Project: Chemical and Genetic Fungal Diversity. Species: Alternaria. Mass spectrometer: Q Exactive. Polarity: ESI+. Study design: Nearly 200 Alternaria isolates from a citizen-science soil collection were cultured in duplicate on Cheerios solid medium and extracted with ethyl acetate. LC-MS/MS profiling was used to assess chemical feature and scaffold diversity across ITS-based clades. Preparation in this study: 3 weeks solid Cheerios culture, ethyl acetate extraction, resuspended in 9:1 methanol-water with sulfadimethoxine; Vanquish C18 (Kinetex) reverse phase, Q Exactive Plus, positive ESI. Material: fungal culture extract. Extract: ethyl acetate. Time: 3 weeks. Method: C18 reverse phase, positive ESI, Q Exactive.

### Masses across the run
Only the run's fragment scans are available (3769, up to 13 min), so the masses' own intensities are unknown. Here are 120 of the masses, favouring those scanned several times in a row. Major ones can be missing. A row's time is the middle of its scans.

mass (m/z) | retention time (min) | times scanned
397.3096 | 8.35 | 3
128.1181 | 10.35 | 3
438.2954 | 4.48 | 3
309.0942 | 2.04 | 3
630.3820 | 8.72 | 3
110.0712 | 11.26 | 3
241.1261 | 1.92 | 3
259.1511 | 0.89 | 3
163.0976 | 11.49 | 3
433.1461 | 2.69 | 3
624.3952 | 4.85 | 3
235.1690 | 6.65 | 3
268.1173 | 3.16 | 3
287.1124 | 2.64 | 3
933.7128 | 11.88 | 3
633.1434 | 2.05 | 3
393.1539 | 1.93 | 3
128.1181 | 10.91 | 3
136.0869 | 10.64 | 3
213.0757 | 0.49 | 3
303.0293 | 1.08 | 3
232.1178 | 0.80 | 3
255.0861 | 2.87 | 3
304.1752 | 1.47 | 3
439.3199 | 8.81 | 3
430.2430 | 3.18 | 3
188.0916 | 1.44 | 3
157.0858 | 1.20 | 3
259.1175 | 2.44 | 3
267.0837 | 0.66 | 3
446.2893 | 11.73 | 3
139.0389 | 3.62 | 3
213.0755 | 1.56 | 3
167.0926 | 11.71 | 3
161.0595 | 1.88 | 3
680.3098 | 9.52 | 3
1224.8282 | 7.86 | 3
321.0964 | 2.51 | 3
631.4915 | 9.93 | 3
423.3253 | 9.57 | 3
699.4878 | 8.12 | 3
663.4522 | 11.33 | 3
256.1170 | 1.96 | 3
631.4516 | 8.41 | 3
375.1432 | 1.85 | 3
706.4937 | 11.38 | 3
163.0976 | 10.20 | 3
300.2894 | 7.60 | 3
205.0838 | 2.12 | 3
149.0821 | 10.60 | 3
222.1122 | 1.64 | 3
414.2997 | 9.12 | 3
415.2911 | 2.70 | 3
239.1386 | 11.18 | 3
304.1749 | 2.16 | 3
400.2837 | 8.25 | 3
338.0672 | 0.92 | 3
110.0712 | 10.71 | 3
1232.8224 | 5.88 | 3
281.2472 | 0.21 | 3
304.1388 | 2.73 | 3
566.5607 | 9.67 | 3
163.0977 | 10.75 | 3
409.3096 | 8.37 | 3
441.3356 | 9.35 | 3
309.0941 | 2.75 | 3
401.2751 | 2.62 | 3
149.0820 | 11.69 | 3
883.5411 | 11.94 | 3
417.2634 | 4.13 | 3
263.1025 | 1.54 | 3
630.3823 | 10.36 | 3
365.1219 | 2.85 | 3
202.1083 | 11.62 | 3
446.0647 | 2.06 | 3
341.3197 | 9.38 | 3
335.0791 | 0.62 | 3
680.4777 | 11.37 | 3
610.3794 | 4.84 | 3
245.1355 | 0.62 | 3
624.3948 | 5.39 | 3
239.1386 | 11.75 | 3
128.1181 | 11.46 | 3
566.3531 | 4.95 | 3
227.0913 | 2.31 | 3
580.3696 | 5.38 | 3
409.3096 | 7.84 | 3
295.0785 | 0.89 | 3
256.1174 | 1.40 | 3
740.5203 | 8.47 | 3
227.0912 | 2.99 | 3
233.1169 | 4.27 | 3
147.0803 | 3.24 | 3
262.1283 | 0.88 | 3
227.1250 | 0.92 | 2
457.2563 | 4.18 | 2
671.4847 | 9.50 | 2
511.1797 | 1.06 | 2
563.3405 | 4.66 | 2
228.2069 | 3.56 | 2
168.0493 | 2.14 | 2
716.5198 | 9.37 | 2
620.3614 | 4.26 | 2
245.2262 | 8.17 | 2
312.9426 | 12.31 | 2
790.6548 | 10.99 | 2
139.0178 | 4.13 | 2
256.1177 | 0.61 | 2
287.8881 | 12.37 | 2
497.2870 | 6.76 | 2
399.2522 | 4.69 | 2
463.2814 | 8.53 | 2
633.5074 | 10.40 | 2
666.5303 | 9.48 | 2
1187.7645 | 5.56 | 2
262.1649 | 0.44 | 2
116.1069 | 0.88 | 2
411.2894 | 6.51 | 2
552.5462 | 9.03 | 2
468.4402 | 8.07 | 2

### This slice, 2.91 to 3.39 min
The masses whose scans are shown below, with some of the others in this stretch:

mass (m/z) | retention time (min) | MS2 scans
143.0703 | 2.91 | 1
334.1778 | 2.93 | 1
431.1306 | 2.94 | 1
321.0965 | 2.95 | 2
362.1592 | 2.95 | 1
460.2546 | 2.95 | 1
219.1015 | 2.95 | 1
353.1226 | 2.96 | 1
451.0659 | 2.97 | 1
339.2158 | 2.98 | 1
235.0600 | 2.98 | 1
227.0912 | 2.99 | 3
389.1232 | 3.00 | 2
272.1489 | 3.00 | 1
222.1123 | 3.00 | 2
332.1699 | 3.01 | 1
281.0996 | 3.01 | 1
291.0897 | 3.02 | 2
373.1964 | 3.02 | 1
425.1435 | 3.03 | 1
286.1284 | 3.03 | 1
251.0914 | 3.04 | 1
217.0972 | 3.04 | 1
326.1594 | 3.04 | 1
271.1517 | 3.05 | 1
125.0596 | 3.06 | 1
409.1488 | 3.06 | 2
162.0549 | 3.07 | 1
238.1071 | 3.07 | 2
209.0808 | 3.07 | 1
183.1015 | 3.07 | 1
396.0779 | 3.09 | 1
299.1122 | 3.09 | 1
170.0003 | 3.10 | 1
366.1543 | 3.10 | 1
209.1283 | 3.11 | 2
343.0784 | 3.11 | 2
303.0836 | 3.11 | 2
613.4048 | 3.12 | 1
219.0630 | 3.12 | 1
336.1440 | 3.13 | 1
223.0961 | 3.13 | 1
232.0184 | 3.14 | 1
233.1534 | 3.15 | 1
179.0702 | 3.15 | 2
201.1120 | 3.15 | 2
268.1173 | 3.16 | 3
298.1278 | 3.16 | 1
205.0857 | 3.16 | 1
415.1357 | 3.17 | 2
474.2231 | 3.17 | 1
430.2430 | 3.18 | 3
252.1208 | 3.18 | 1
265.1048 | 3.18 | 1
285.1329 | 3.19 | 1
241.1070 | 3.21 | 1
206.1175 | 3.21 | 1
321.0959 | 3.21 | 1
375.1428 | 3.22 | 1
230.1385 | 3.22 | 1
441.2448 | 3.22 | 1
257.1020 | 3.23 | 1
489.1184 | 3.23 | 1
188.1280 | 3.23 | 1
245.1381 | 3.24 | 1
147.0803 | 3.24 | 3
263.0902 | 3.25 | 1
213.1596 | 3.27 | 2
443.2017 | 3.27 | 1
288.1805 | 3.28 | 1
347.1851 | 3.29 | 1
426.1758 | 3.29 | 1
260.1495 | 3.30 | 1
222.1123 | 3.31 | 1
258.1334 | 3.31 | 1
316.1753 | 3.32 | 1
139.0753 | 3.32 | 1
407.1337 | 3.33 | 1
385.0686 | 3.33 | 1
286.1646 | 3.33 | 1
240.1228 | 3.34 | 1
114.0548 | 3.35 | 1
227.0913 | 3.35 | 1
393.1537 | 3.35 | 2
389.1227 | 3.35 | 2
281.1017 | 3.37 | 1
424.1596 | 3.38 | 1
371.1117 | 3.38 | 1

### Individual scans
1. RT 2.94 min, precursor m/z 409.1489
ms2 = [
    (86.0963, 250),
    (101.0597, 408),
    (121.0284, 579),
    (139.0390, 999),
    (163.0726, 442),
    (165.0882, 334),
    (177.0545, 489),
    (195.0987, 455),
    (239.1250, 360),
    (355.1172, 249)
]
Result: Neutral losses: 3 H2O to 355.1172. Small ions: 139.0390 C7H7O3+, 101.0597 C5H9O2+, 86.0963 C5H12N+. Commonly read as 86.0963 (leucine or isoleucine immonium), though other structures fit.

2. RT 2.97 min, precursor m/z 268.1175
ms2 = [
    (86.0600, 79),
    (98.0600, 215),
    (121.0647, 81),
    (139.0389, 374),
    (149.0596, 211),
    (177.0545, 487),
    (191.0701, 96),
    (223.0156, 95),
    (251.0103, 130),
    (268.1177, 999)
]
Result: The ion is C13H18NO5+. Confidence 0.96.
Assigned peaks:
- 86.0600 = C4H8NO+
- 98.0600 = C5H8NO+
- 121.0647 = C8H9O+
- 139.0389 = C7H7O3+
- 149.0596 = C9H9O2+
- 177.0545 = C10H9O3+ loss of C3H9NO2
- 191.0701 = C11H11O3+ loss of C2H7NO2
- 268.1177 = C13H18NO5+ precursor

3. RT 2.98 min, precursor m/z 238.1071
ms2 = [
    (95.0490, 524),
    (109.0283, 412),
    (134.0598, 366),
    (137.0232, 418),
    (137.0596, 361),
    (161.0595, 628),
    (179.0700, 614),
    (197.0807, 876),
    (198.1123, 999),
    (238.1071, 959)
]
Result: The ion is C12H16NO4+. Confidence 0.99.
Assigned peaks:
- 95.0490 = C6H7O+
- 109.0283 = C6H5O2+
- 134.0598 = C8H8NO+
- 137.0232 = C7H5O3+
- 137.0596 = C8H9O2+
- 161.0595 = C10H9O2+ loss of C2H7NO2
- 179.0700 = C10H11O3+ loss of C2H5NO
- 197.0807 = C10H13O4+ loss of C2H3N
- 238.1071 = C12H16NO4+ precursor

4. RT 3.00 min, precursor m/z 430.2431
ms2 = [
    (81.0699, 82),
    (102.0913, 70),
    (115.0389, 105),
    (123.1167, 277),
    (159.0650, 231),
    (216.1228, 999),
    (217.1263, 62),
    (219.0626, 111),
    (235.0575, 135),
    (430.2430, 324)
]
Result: [M+H]+ of C21H35NO8, probably COC(=O)CCC(=O)OCCN1C(C)(C)CC(OC(=O)CCC(=O)OC)CC1(C)C. Confidence 0.76.
Assigned peaks:
- 81.0699 = C6H9+
- 102.0913 = C5H12NO+
- 115.0389 = C5H7O3+
- 123.1167 = C9H15+
- 159.0650 = C7H11O4+
- 216.1228 = C10H18NO4+
- 430.2430 = C21H36NO8+ precursor
Structure candidates for C21H35NO8 [M+H]+, most likely first:
- COC(=O)CCC(=O)OCCN1C(C)(C)CC(OC(=O)CCC(=O)OC)CC1(C)C 76%
- not listed 24%

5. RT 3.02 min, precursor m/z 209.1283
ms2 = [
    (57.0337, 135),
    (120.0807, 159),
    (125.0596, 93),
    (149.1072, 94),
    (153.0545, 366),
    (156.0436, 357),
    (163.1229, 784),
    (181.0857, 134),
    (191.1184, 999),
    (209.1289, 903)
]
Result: The ion is C11H17N2O2+. Confidence 0.99.
Assigned peaks:
- 57.0337 = C3H5O+
- 120.0807 = C8H10N+ loss of C3H7NO2
- 125.0596 = C7H9O2+ loss of C4H8N2
- 149.1072 = C9H13N2+ loss of C2H4O2
- 163.1229 = C10H15N2+ loss of CH2O2
- 191.1184 = C11H15N2O+ loss of H2O
- 209.1289 = C11H17N2O2+ precursor

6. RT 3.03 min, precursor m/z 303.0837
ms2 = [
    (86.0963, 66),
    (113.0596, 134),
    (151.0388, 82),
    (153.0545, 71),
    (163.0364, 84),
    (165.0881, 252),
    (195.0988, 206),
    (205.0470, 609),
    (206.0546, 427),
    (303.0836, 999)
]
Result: Small ions: 153.0545 C8H9O3+, 113.0596 C6H9O2+, 86.0963 C5H12N+.

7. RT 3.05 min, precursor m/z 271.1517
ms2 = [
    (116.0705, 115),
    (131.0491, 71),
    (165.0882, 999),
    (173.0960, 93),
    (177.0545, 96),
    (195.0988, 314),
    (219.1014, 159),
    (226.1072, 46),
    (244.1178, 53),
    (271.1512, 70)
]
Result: Tentative composition C10H19N6O3+. This ion alone may not settle the call. Confidence 0.66.
Assigned peaks:
- 116.0705 = C5H10NO2+
- 165.0882 = C6H9N6+
- 195.0988 = C7H11N6O+ loss of C3H8O2
- 271.1512 = C10H19N6O3+ precursor

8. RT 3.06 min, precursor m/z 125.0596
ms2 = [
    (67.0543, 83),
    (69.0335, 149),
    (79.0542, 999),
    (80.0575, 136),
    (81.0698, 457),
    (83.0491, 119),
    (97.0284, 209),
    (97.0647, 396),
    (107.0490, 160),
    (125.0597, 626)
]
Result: The ion is C7H9O2+. Confidence 1.00.
Assigned peaks:
- 67.0543 = C5H7+ loss of C2H2O2
- 69.0335 = C4H5O+ loss of C3H4O
- 79.0542 = C6H7+ loss of CH2O2
- 81.0698 = C6H9+ loss of CO2
- 83.0491 = C5H7O+ loss of C2H2O
- 97.0284 = C5H5O2+ loss of C2H4
- 97.0647 = C6H9O+ loss of CO
- 107.0490 = C7H7O+ loss of H2O
- 125.0597 = C7H9O2+ precursor

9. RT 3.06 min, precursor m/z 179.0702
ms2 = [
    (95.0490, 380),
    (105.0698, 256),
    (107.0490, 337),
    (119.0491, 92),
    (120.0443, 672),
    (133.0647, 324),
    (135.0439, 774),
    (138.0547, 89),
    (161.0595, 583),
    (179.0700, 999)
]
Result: Likely formula C10H10O3 ([M+H]+, ion C10H11O3+). Confidence 0.87.
Assigned peaks:
- 95.0490 = C6H7O+ loss of C4H4O2
- 105.0698 = C8H9+ loss of C2H2O3
- 107.0490 = C7H7O+ loss of C3H4O2
- 119.0491 = C8H7O+ loss of C2H4O2
- 133.0647 = C9H9O+ loss of CH2O2
- 135.0439 = C8H7O2+ loss of C2H4O
- 161.0595 = C10H9O2+ loss of H2O
- 179.0700 = C10H11O3+ precursor
Structure candidates for C10H10O3 [M+H]+, most likely first:
- 3-methyl-3,4-dihydro-1H-isochromene-5,8-dione, CC1CC2=C(CO1)C(=O)C=CC2=O 11%
- not listed 89%

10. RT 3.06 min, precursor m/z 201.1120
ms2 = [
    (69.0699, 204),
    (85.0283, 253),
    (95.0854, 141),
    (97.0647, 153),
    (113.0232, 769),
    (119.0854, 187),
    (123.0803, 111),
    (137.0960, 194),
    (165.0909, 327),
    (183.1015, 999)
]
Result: The ion is C10H17O4+. Confidence 1.00.
Assigned peaks:
- 69.0699 = C5H9+
- 85.0283 = C4H5O2+
- 95.0854 = C7H11+
- 97.0647 = C6H9O+
- 113.0232 = C5H5O3+ loss of C5H12O
- 119.0854 = C9H11+
- 123.0803 = C8H11O+ loss of C2H6O3
- 137.0960 = C9H13O+ loss of CH2O2 + H2O
- 165.0909 = C10H13O2+ loss of 2 H2O
- 183.1015 = C10H15O3+ loss of H2O

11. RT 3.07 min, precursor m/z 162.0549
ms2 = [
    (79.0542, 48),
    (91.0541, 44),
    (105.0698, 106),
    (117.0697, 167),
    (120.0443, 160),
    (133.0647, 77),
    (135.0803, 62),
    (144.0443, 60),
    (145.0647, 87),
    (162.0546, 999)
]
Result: Tentative composition C9H8NO2+.

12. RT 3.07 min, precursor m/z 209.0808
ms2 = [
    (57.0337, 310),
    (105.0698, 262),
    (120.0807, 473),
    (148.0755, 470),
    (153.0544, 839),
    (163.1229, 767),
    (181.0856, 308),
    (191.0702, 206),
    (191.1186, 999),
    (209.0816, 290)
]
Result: Neutral losses: H2O to 191.0702, CO to 181.0856. Small ions: 153.0544 C8H9O3+, 105.0698 C8H9+, 57.0337 C3H5O+.

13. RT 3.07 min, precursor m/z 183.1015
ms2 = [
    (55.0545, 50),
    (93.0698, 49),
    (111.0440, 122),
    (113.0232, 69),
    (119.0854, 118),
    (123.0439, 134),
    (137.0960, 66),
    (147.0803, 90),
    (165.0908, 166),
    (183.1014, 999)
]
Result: The ion is C10H15O3+. Confidence 1.00.
Assigned peaks:
- 55.0545 = C4H7+
- 93.0698 = C7H9+ loss of C3H6O3
- 111.0440 = C6H7O2+ loss of C4H8O
- 113.0232 = C5H5O3+ loss of C5H10
- 119.0854 = C9H11+ loss of CH2O2 + H2O
- 123.0439 = C7H7O2+ loss of C3H8O
- 137.0960 = C9H13O+ loss of CH2O2
- 147.0803 = C10H11O+ loss of 2 H2O
- 165.0908 = C10H13O2+ loss of H2O
- 183.1014 = C10H15O3+ precursor

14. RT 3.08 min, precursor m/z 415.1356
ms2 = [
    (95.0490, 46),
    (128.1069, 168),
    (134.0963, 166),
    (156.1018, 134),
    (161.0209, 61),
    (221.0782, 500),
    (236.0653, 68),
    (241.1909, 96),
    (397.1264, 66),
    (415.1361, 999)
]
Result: Likely formula C20H24O8 ([M+Na]+, ion C20H24NaO8+). This scan alone may not settle the call. Confidence 0.90.
Assigned peaks:
- 95.0490 = C6H7O+
- 161.0209 = C7H6NaO3+
- 221.0782 = C10H14NaO4+
- 236.0653 = C10H13NaO5+•
- 397.1264 = C20H22NaO7+ loss of H2O
- 415.1361 = C20H24NaO8+ precursor

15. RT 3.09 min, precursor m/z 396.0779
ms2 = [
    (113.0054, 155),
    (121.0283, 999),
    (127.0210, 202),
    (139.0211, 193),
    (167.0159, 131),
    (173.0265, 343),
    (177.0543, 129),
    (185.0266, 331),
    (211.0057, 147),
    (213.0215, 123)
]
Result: Probably not a sample metabolite as such: calcium adduct ion, CaC16H22NO6S+. Confidence 0.54.

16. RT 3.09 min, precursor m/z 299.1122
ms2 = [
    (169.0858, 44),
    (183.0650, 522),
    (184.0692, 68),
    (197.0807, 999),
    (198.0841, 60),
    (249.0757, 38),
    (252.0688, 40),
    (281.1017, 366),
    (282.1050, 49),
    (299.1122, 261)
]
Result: Likely formula C14H18O7 ([M+H]+, ion C14H19O7+). Confidence 0.99.
Assigned peaks:
- 169.0858 = C9H13O3+
- 183.0650 = C9H11O4+
- 197.0807 = C10H13O4+
- 281.1017 = C14H17O6+ loss of H2O
- 299.1122 = C14H19O7+ precursor
Structure candidates for C14H18O7 [M+H]+, most likely first:
- COc1cc(C(C)(O)C(O)C(C)=CC(=O)O)oc(=O)c1C (in silico) 10%
- not listed 90%

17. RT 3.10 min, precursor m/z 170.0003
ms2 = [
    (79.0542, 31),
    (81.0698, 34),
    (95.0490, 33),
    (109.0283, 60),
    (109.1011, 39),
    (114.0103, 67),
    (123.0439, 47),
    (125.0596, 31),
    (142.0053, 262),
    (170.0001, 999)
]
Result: Likely formula C7H4ClNO2 ([M+H]+, ion C7H5ClNO2+). Confidence 0.84.
Assigned peaks:
- 109.0283 = C6H5O2+ loss of CClN
- 114.0103 = C5H5ClN+ loss of C2O2
- 142.0053 = C6H5ClNO+ loss of CO
- 170.0001 = C7H5ClNO2+ precursor
Structure candidates for C7H4ClNO2 [M+H]+, most likely first:
- chlorzoxazone, Oc1nc2cc(Cl)ccc2o1 35%
- not listed 65%

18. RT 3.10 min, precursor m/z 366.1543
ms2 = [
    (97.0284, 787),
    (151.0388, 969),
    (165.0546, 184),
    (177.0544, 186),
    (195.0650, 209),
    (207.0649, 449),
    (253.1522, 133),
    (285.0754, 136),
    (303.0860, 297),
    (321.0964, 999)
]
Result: Likely formula C18H20O7 ([M+NH4]+, ion C18H24NO7+). Confidence 0.98.
Assigned peaks:
- 97.0284 = C5H5O2+
- 151.0388 = C8H7O3+
- 165.0546 = C9H9O3+
- 177.0544 = C10H9O3+
- 195.0650 = C10H11O4+
- 207.0649 = C11H11O4+
- 285.0754 = C16H13O5+
- 303.0860 = C16H15O6+
- 321.0964 = C16H17O7+ loss of C2H7N

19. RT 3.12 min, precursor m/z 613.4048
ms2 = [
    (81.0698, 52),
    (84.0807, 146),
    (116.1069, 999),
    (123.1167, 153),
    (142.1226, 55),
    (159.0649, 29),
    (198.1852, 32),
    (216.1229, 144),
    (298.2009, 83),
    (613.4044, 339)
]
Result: Tentative composition C32H57N2O9+. Confidence 0.78.
Assigned peaks:
- 81.0698 = C6H9+
- 84.0807 = C5H10N+
- 116.1069 = C6H14NO+
- 123.1167 = C9H15+
- 142.1226 = C8H16NO+
- 216.1229 = C10H18NO4+
- 298.2009 = C16H28NO4+
- 613.4044 = C32H57N2O9+ precursor

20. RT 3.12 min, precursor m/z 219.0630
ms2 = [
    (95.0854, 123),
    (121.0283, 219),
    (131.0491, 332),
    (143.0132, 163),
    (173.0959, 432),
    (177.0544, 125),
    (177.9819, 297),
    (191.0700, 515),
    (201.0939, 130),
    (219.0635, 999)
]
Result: Small ions: 95.0854 C7H11+.

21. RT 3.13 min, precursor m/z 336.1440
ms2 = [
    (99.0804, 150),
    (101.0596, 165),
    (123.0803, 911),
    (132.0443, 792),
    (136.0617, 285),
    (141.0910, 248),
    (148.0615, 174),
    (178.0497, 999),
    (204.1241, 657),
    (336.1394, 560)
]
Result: Tentative formulas, best first: C17H22NO6+ 0.83. If right, neutral C17H21NO6, [M+H]+. Under C17H22NO6+: assigned product ions: 178.0497 C9H8NO3+, 141.0910 C8H13O2+, 132.0443 C8H6NO+, 123.0803 C8H11O+, 101.0596 C5H9O2+, 99.0804 C6H11O+.

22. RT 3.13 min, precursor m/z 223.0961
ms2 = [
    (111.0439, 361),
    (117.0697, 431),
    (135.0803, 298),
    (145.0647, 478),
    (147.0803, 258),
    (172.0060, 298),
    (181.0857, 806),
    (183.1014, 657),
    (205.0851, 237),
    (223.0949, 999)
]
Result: The ion is C12H15O4+. Confidence 1.00.
Assigned peaks:
- 111.0439 = C6H7O2+
- 117.0697 = C9H9+
- 135.0803 = C9H11O+ loss of C3H4O3
- 145.0647 = C10H9O+ loss of C2H6O3
- 147.0803 = C10H11O+ loss of C2H4O3
- 181.0857 = C10H13O3+ loss of C2H2O
- 205.0851 = C12H13O3+ loss of H2O
- 223.0949 = C12H15O4+ precursor

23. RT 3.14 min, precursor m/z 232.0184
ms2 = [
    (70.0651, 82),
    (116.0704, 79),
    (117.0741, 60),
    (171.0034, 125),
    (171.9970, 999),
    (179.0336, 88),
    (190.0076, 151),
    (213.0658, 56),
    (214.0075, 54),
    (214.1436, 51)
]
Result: Neutral losses: C2H2O to 190.0076, C2H4O2 to 171.9970.

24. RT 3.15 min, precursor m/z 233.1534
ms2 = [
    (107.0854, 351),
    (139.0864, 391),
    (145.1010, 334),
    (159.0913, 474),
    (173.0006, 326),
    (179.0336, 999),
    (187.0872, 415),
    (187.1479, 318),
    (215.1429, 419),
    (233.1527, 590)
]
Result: The ion is C15H21O2+. Confidence 1.00.
Assigned peaks:
- 107.0854 = C8H11+
- 145.1010 = C11H13+ loss of C4H8O2
- 187.1479 = C14H19+ loss of CH2O2
- 215.1429 = C15H19O+ loss of H2O
- 233.1527 = C15H21O2+ precursor
Structure candidates for C15H20O2 [M+H]+, most likely first:
- C=C1C(=O)OC2CC3(C)CCCC(=C)C3CC12 7%
- Eremofrullanolide, C=C1C(=O)OC2C=C3CCCC(C)C3(C)CC12 6%
- C=C1CCC2(C)C3C1OCC31C(=O)CCC21C 4%
- Alloalantolactone, C=C1C(=O)OC2CC3(C)CCCC(C)=C3CC12 4%
- not listed 79%

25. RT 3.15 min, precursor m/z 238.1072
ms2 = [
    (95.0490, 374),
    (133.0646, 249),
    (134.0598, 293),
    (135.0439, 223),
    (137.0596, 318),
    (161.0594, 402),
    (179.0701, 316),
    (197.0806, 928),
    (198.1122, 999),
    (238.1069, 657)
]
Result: The ion is C12H16NO4+. Confidence 0.99.
Assigned peaks:
- 95.0490 = C6H7O+
- 133.0646 = C9H9O+
- 134.0598 = C8H8NO+
- 135.0439 = C8H7O2+
- 137.0596 = C8H9O2+
- 161.0594 = C10H9O2+ loss of C2H7NO2
- 179.0701 = C10H11O3+ loss of C2H5NO
- 197.0806 = C10H13O4+ loss of C2H3N
- 238.1069 = C12H16NO4+ precursor

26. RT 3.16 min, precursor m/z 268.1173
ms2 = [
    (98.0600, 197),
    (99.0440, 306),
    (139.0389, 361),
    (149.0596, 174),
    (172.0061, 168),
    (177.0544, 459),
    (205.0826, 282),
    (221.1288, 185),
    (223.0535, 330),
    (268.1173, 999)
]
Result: The ion is C13H18NO5+. Confidence 0.96.
Assigned peaks:
- 98.0600 = C5H8NO+
- 99.0440 = C5H7O2+
- 139.0389 = C7H7O3+
- 149.0596 = C9H9O2+
- 177.0544 = C10H9O3+ loss of C3H9NO2
- 268.1173 = C13H18NO5+ precursor

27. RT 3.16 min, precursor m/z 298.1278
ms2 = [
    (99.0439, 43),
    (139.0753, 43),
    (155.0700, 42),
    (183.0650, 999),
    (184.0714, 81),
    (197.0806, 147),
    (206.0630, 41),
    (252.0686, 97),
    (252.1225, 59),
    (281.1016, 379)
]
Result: The ion is C14H20NO6+. Confidence 1.00.
Assigned peaks:
- 99.0439 = C5H7O2+
- 139.0753 = C8H11O2+
- 155.0700 = C8H11O3+
- 183.0650 = C9H11O4+
- 197.0806 = C10H13O4+
- 252.1225 = C13H18NO4+ loss of CH2O2
- 281.1016 = C14H17O6+ loss of NH3

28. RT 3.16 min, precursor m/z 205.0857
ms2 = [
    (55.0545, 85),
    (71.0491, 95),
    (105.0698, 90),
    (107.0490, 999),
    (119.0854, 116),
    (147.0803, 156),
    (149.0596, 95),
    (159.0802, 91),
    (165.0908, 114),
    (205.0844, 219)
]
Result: The ion is C12H13O3+. May be an in-source fragment. Confidence 1.00.
Assigned peaks:
- 55.0545 = C4H7+
- 71.0491 = C4H7O+
- 105.0698 = C8H9+
- 107.0490 = C7H7O+ loss of C5H6O2
- 119.0854 = C9H11+ loss of C3H2O3
- 147.0803 = C10H11O+ loss of C2H2O2
- 149.0596 = C9H9O2+ loss of C3H4O
- 159.0802 = C11H11O+ loss of CH2O2
- 205.0844 = C12H13O3+ precursor

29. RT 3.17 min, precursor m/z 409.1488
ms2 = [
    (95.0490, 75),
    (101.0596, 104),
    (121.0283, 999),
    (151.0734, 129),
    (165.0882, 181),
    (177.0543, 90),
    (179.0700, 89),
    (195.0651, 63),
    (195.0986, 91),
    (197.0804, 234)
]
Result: Likely formula C20H24O9 ([M+H]+, ion C20H25O9+). Confidence 0.83.
Assigned peaks:
- 95.0490 = C6H7O+
- 101.0596 = C5H9O2+
- 121.0283 = C7H5O2+
- 177.0543 = C10H9O3+
- 179.0700 = C10H11O3+
- 195.0651 = C10H11O4+
- 197.0804 = C10H13O4+

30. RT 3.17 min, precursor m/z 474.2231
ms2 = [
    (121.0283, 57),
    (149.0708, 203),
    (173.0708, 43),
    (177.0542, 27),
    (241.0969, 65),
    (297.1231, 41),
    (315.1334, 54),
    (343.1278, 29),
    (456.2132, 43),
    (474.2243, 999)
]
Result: Tentative composition C24H32N3O7+. Confidence 0.74.
Assigned peaks:
- 121.0283 = C7H5O2+
- 149.0708 = C8H9N2O+
- 173.0708 = C10H9N2O+
- 177.0542 = C10H9O3+
- 241.0969 = C14H13N2O2+
- 297.1231 = C17H17N2O3+
- 315.1334 = C17H19N2O4+
- 343.1278 = C18H19N2O5+
- 456.2132 = C24H30N3O6+ loss of H2O
- 474.2243 = C24H32N3O7+ precursor

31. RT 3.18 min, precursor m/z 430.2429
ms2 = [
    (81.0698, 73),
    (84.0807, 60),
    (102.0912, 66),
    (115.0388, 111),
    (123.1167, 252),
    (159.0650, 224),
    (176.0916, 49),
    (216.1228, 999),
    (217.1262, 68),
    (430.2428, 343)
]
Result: [M+H]+ of C21H35NO8, probably COC(=O)CCC(=O)OCCN1C(C)(C)CC(OC(=O)CCC(=O)OC)CC1(C)C. Confidence 0.78.
Assigned peaks:
- 81.0698 = C6H9+
- 84.0807 = C5H10N+ tetrahydropyridinium (piperidine type)
- 102.0912 = C5H12NO+
- 115.0388 = C5H7O3+
- 123.1167 = C9H15+
- 159.0650 = C7H11O4+
- 176.0916 = C7H14NO4+
- 216.1228 = C10H18NO4+
- 430.2428 = C21H36NO8+ precursor
Structure candidates for C21H35NO8 [M+H]+, most likely first:
- COC(=O)CCC(=O)OCCN1C(C)(C)CC(OC(=O)CCC(=O)OC)CC1(C)C 78%
- not listed 22%

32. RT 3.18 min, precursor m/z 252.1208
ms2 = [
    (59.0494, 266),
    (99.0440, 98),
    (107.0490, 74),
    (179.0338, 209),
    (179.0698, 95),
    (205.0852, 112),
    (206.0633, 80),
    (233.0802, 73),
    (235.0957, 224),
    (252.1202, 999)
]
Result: Tentative composition C11H19NNaO4+. This scan alone may not settle the call. Confidence 0.70.
Assigned peaks:
- 59.0494 = C3H7O+
- 99.0440 = C5H7O2+
- 107.0490 = C7H7O+
- 179.0698 = C10H11O3+
- 252.1202 = C11H19NNaO4+ precursor

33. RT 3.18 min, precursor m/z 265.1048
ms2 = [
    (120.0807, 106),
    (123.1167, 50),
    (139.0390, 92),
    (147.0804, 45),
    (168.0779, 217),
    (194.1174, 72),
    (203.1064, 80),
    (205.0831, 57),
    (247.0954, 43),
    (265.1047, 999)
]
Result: Neutral losses: H2O to 247.0954, C2H4O2 to 205.0831. Small ions: 139.0390 C7H7O3+, 123.1167 C9H15+, 120.0807 C8H10N+. Commonly read as 120.0807 (phenylalanine immonium), though other structures fit.

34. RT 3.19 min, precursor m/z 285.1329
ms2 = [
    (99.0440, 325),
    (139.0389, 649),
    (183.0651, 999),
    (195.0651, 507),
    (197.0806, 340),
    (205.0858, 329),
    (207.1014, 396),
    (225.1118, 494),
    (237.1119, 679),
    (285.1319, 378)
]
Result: Likely formula C14H20O6 ([M+H]+, ion C14H21O6+). Confidence 0.96.
Assigned peaks:
- 99.0440 = C5H7O2+
- 139.0389 = C7H7O3+
- 183.0651 = C9H11O4+
- 195.0651 = C10H11O4+ loss of C4H10O2
- 197.0806 = C10H13O4+ loss of C4H8O2
- 205.0858 = C12H13O3+
- 207.1014 = C12H15O3+ loss of C2H6O3
- 225.1118 = C12H17O4+ loss of C2H4O2
- 237.1119 = C13H17O4+ loss of CH4O2
- 285.1319 = C14H21O6+ precursor

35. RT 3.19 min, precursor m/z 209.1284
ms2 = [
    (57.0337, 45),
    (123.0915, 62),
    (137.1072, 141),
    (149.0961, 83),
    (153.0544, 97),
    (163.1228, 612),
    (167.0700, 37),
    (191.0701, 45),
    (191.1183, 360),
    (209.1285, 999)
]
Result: The ion is C11H17N2O2+. Confidence 0.98.
Assigned peaks:
- 57.0337 = C3H5O+
- 123.0915 = C7H11N2+ loss of C4H6O2
- 137.1072 = C8H13N2+ loss of C3H4O2
- 149.0961 = C10H13O+ loss of CH4N2O
- 163.1228 = C10H15N2+ loss of CH2O2
- 191.1183 = C11H15N2O+ loss of H2O
- 209.1285 = C11H17N2O2+ precursor

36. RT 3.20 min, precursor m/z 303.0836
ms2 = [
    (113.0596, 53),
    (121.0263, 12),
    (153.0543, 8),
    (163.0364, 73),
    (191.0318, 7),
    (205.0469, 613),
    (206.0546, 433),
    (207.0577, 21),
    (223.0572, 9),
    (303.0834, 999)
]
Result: Likely formula C14H16O6 ([M+Na]+, ion C14H16NaO6+). Confidence 0.99.
Assigned peaks:
- 113.0596 = C6H9O2+
- 163.0364 = C7H8NaO3+
- 205.0469 = C9H10NaO4+ loss of C5H6O2
- 206.0546 = C9H11NaO4+•
- 303.0834 = C14H16NaO6+ precursor
Structure candidates for C14H16O6 [M+Na]+, most likely first:
- COc1cc(C(C)(O)C2OC(=O)C=C2C)oc(=O)c1C (in silico) 14%
- COC1=CC(=O)OC2(C)C1C1C(OC)=CC(=O)OC12C 4%
- not listed 82%

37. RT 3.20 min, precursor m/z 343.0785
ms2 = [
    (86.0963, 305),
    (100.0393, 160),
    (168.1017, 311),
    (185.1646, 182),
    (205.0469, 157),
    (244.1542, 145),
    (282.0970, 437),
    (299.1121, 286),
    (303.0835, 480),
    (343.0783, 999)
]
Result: Small ions: 100.0393 C4H6NO2+, 86.0963 C5H12N+. Commonly read as 86.0963 (leucine or isoleucine immonium), though other structures fit.

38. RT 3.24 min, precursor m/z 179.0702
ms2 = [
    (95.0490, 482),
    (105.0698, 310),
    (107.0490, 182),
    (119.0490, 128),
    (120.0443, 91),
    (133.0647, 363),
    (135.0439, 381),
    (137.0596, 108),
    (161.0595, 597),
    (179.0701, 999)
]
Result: The ion is C10H11O3+. Confidence 1.00.
Assigned peaks:
- 95.0490 = C6H7O+ loss of C4H4O2
- 105.0698 = C8H9+ loss of C2H2O3
- 107.0490 = C7H7O+ loss of C3H4O2
- 119.0490 = C8H7O+ loss of C2H4O2
- 133.0647 = C9H9O+ loss of CH2O2
- 135.0439 = C8H7O2+ loss of C2H4O
- 137.0596 = C8H9O2+ loss of C2H2O
- 161.0595 = C10H9O2+ loss of H2O
- 179.0701 = C10H11O3+ precursor

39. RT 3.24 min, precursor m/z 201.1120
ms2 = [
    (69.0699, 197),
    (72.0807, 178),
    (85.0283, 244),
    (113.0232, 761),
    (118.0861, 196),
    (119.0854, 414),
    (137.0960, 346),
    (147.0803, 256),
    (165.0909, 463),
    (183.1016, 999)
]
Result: The ion is C10H17O4+. Confidence 1.00.
Assigned peaks:
- 69.0699 = C5H9+
- 85.0283 = C4H5O2+
- 113.0232 = C5H5O3+ loss of C5H12O
- 119.0854 = C9H11+
- 137.0960 = C9H13O+ loss of CH2O2 + H2O
- 147.0803 = C10H11O+ loss of 3 H2O
- 165.0909 = C10H13O2+ loss of 2 H2O
- 183.1016 = C10H15O3+ loss of H2O

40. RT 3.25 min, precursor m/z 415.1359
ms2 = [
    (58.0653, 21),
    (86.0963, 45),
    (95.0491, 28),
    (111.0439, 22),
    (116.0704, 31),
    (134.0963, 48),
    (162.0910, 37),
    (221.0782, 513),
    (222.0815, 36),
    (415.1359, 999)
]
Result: Likely formula C20H24O8 ([M+Na]+, ion C20H24NaO8+). This scan alone may not settle the call. Confidence 0.92.
Assigned peaks:
- 95.0491 = C6H7O+
- 111.0439 = C6H7O2+
- 221.0782 = C10H14NaO4+
- 415.1359 = C20H24NaO8+ precursor

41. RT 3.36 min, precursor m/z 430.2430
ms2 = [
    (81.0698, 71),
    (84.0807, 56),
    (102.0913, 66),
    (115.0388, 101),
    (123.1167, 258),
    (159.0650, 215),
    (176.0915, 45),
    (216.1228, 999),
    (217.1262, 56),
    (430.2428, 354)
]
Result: [M+H]+ of C21H35NO8, probably COC(=O)CCC(=O)OCCN1C(C)(C)CC(OC(=O)CCC(=O)OC)CC1(C)C. Confidence 0.78.
Assigned peaks:
- 81.0698 = C6H9+
- 84.0807 = C5H10N+ tetrahydropyridinium (piperidine type)
- 102.0913 = C5H12NO+
- 115.0388 = C5H7O3+
- 123.1167 = C9H15+
- 159.0650 = C7H11O4+
- 176.0915 = C7H14NO4+
- 216.1228 = C10H18NO4+
- 430.2428 = C21H36NO8+ precursor
Structure candidates for C21H35NO8 [M+H]+, most likely first:
- COC(=O)CCC(=O)OCCN1C(C)(C)CC(OC(=O)CCC(=O)OC)CC1(C)C 78%
- not listed 22%

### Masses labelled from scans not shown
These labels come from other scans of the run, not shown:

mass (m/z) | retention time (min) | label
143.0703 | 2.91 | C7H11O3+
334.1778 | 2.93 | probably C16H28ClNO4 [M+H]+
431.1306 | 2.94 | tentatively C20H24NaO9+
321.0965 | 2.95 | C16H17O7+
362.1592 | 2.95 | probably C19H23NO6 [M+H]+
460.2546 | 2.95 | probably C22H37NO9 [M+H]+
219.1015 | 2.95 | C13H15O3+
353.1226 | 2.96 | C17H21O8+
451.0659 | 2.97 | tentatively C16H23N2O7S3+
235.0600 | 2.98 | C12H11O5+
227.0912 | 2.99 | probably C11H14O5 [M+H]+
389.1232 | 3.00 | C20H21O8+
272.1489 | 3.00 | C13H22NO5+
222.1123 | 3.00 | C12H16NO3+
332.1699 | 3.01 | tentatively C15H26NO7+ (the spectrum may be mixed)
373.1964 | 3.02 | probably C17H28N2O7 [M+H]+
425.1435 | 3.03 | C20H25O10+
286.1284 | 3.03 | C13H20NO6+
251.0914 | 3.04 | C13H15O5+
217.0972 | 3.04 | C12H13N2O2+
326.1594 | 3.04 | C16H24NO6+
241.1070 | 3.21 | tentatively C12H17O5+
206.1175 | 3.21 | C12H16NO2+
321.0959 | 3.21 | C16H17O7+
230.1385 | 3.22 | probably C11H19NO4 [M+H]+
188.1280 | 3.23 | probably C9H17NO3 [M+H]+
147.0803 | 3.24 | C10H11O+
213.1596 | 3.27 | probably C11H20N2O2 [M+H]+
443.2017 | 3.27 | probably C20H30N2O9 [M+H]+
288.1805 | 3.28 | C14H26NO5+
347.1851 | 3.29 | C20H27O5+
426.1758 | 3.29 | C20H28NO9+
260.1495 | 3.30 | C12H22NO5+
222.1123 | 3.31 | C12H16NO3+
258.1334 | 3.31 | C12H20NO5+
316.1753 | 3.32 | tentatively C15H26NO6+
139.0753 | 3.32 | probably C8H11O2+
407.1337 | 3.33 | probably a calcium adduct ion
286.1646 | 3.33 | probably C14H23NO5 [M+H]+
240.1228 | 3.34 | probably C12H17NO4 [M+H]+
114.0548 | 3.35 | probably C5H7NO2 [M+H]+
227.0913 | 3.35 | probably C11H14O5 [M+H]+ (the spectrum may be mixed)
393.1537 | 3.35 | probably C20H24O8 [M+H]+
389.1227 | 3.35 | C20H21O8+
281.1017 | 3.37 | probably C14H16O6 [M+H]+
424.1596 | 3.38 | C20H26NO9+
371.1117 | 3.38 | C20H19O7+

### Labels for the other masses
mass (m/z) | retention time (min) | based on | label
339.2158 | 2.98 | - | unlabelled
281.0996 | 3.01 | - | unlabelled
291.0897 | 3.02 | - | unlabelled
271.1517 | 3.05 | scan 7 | tentatively C10H19N6O3+
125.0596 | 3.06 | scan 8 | C7H9O2+
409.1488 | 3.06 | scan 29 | probably C20H24O9 [M+H]+
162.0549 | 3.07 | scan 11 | tentatively C9H8NO2+
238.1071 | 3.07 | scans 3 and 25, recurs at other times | C12H16NO4+ (perhaps background, or a peak's tail)
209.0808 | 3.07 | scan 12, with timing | probably [M+H-H2O]+ of the molecule that gives 227.0912 (C11H14O5)
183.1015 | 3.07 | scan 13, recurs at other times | C10H15O3+ (perhaps background, or a peak's tail)
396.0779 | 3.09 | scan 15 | probably a calcium adduct ion
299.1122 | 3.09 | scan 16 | probably C14H18O7 [M+H]+
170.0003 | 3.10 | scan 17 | probably C7H4ClNO2 [M+H]+
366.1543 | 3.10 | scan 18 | probably C18H20O7 [M+NH4]+
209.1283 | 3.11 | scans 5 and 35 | C11H17N2O2+
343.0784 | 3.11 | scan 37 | unlabelled
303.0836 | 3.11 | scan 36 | probably C14H16O6 [M+Na]+
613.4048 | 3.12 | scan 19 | tentatively C32H57N2O9+
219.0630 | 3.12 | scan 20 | unlabelled
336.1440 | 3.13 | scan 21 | unlabelled
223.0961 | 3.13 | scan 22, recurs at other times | C12H15O4+ (perhaps background, or a peak's tail)
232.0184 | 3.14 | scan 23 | unlabelled
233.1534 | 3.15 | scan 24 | C15H21O2+
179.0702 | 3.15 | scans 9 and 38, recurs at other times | probably C10H10O3 [M+H]+ (perhaps background, or a peak's tail)
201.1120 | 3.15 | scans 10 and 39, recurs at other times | C10H17O4+ (perhaps background, or a peak's tail)
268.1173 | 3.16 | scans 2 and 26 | C13H18NO5+
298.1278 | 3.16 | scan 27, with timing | probably [M+NH4]+ of the molecule that gives 303.0836 (C14H16O6)
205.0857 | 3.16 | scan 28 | C12H13O3+
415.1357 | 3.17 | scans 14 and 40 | probably C20H24O8 [M+Na]+
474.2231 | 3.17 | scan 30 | tentatively C24H32N3O7+
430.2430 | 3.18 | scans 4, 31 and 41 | likely COC(=O)CCC(=O)OCCN1C(C)(C)CC(OC(=O)CCC(=O)OC)CC1(C)C, C21H35NO8 [M+H]+, usually a lab contaminant
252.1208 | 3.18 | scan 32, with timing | probably [M+Na]+ of the molecule that gives 230.1385 (C11H19NO4)
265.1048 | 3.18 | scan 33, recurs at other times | unlabelled (perhaps background, or a peak's tail)
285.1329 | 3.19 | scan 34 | probably C14H20O6 [M+H]+
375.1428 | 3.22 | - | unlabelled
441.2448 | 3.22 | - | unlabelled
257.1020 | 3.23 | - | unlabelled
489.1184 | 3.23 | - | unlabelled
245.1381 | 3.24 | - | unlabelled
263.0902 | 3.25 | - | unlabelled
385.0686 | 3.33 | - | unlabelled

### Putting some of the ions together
- At 2.99 min, 2 masses probably come from one molecule, C11H14O5: 227.0912 [M+H]+ and 209.0808 [M+H-H2O]+.
- At 3.11 min, 2 masses probably come from one molecule, C14H16O6: 303.0836 [M+Na]+ and 298.1278 [M+NH4]+.
- At 3.22 min, 2 masses probably come from one molecule, C11H19NO4: 230.1385 [M+H]+ and 252.1208 [M+Na]+.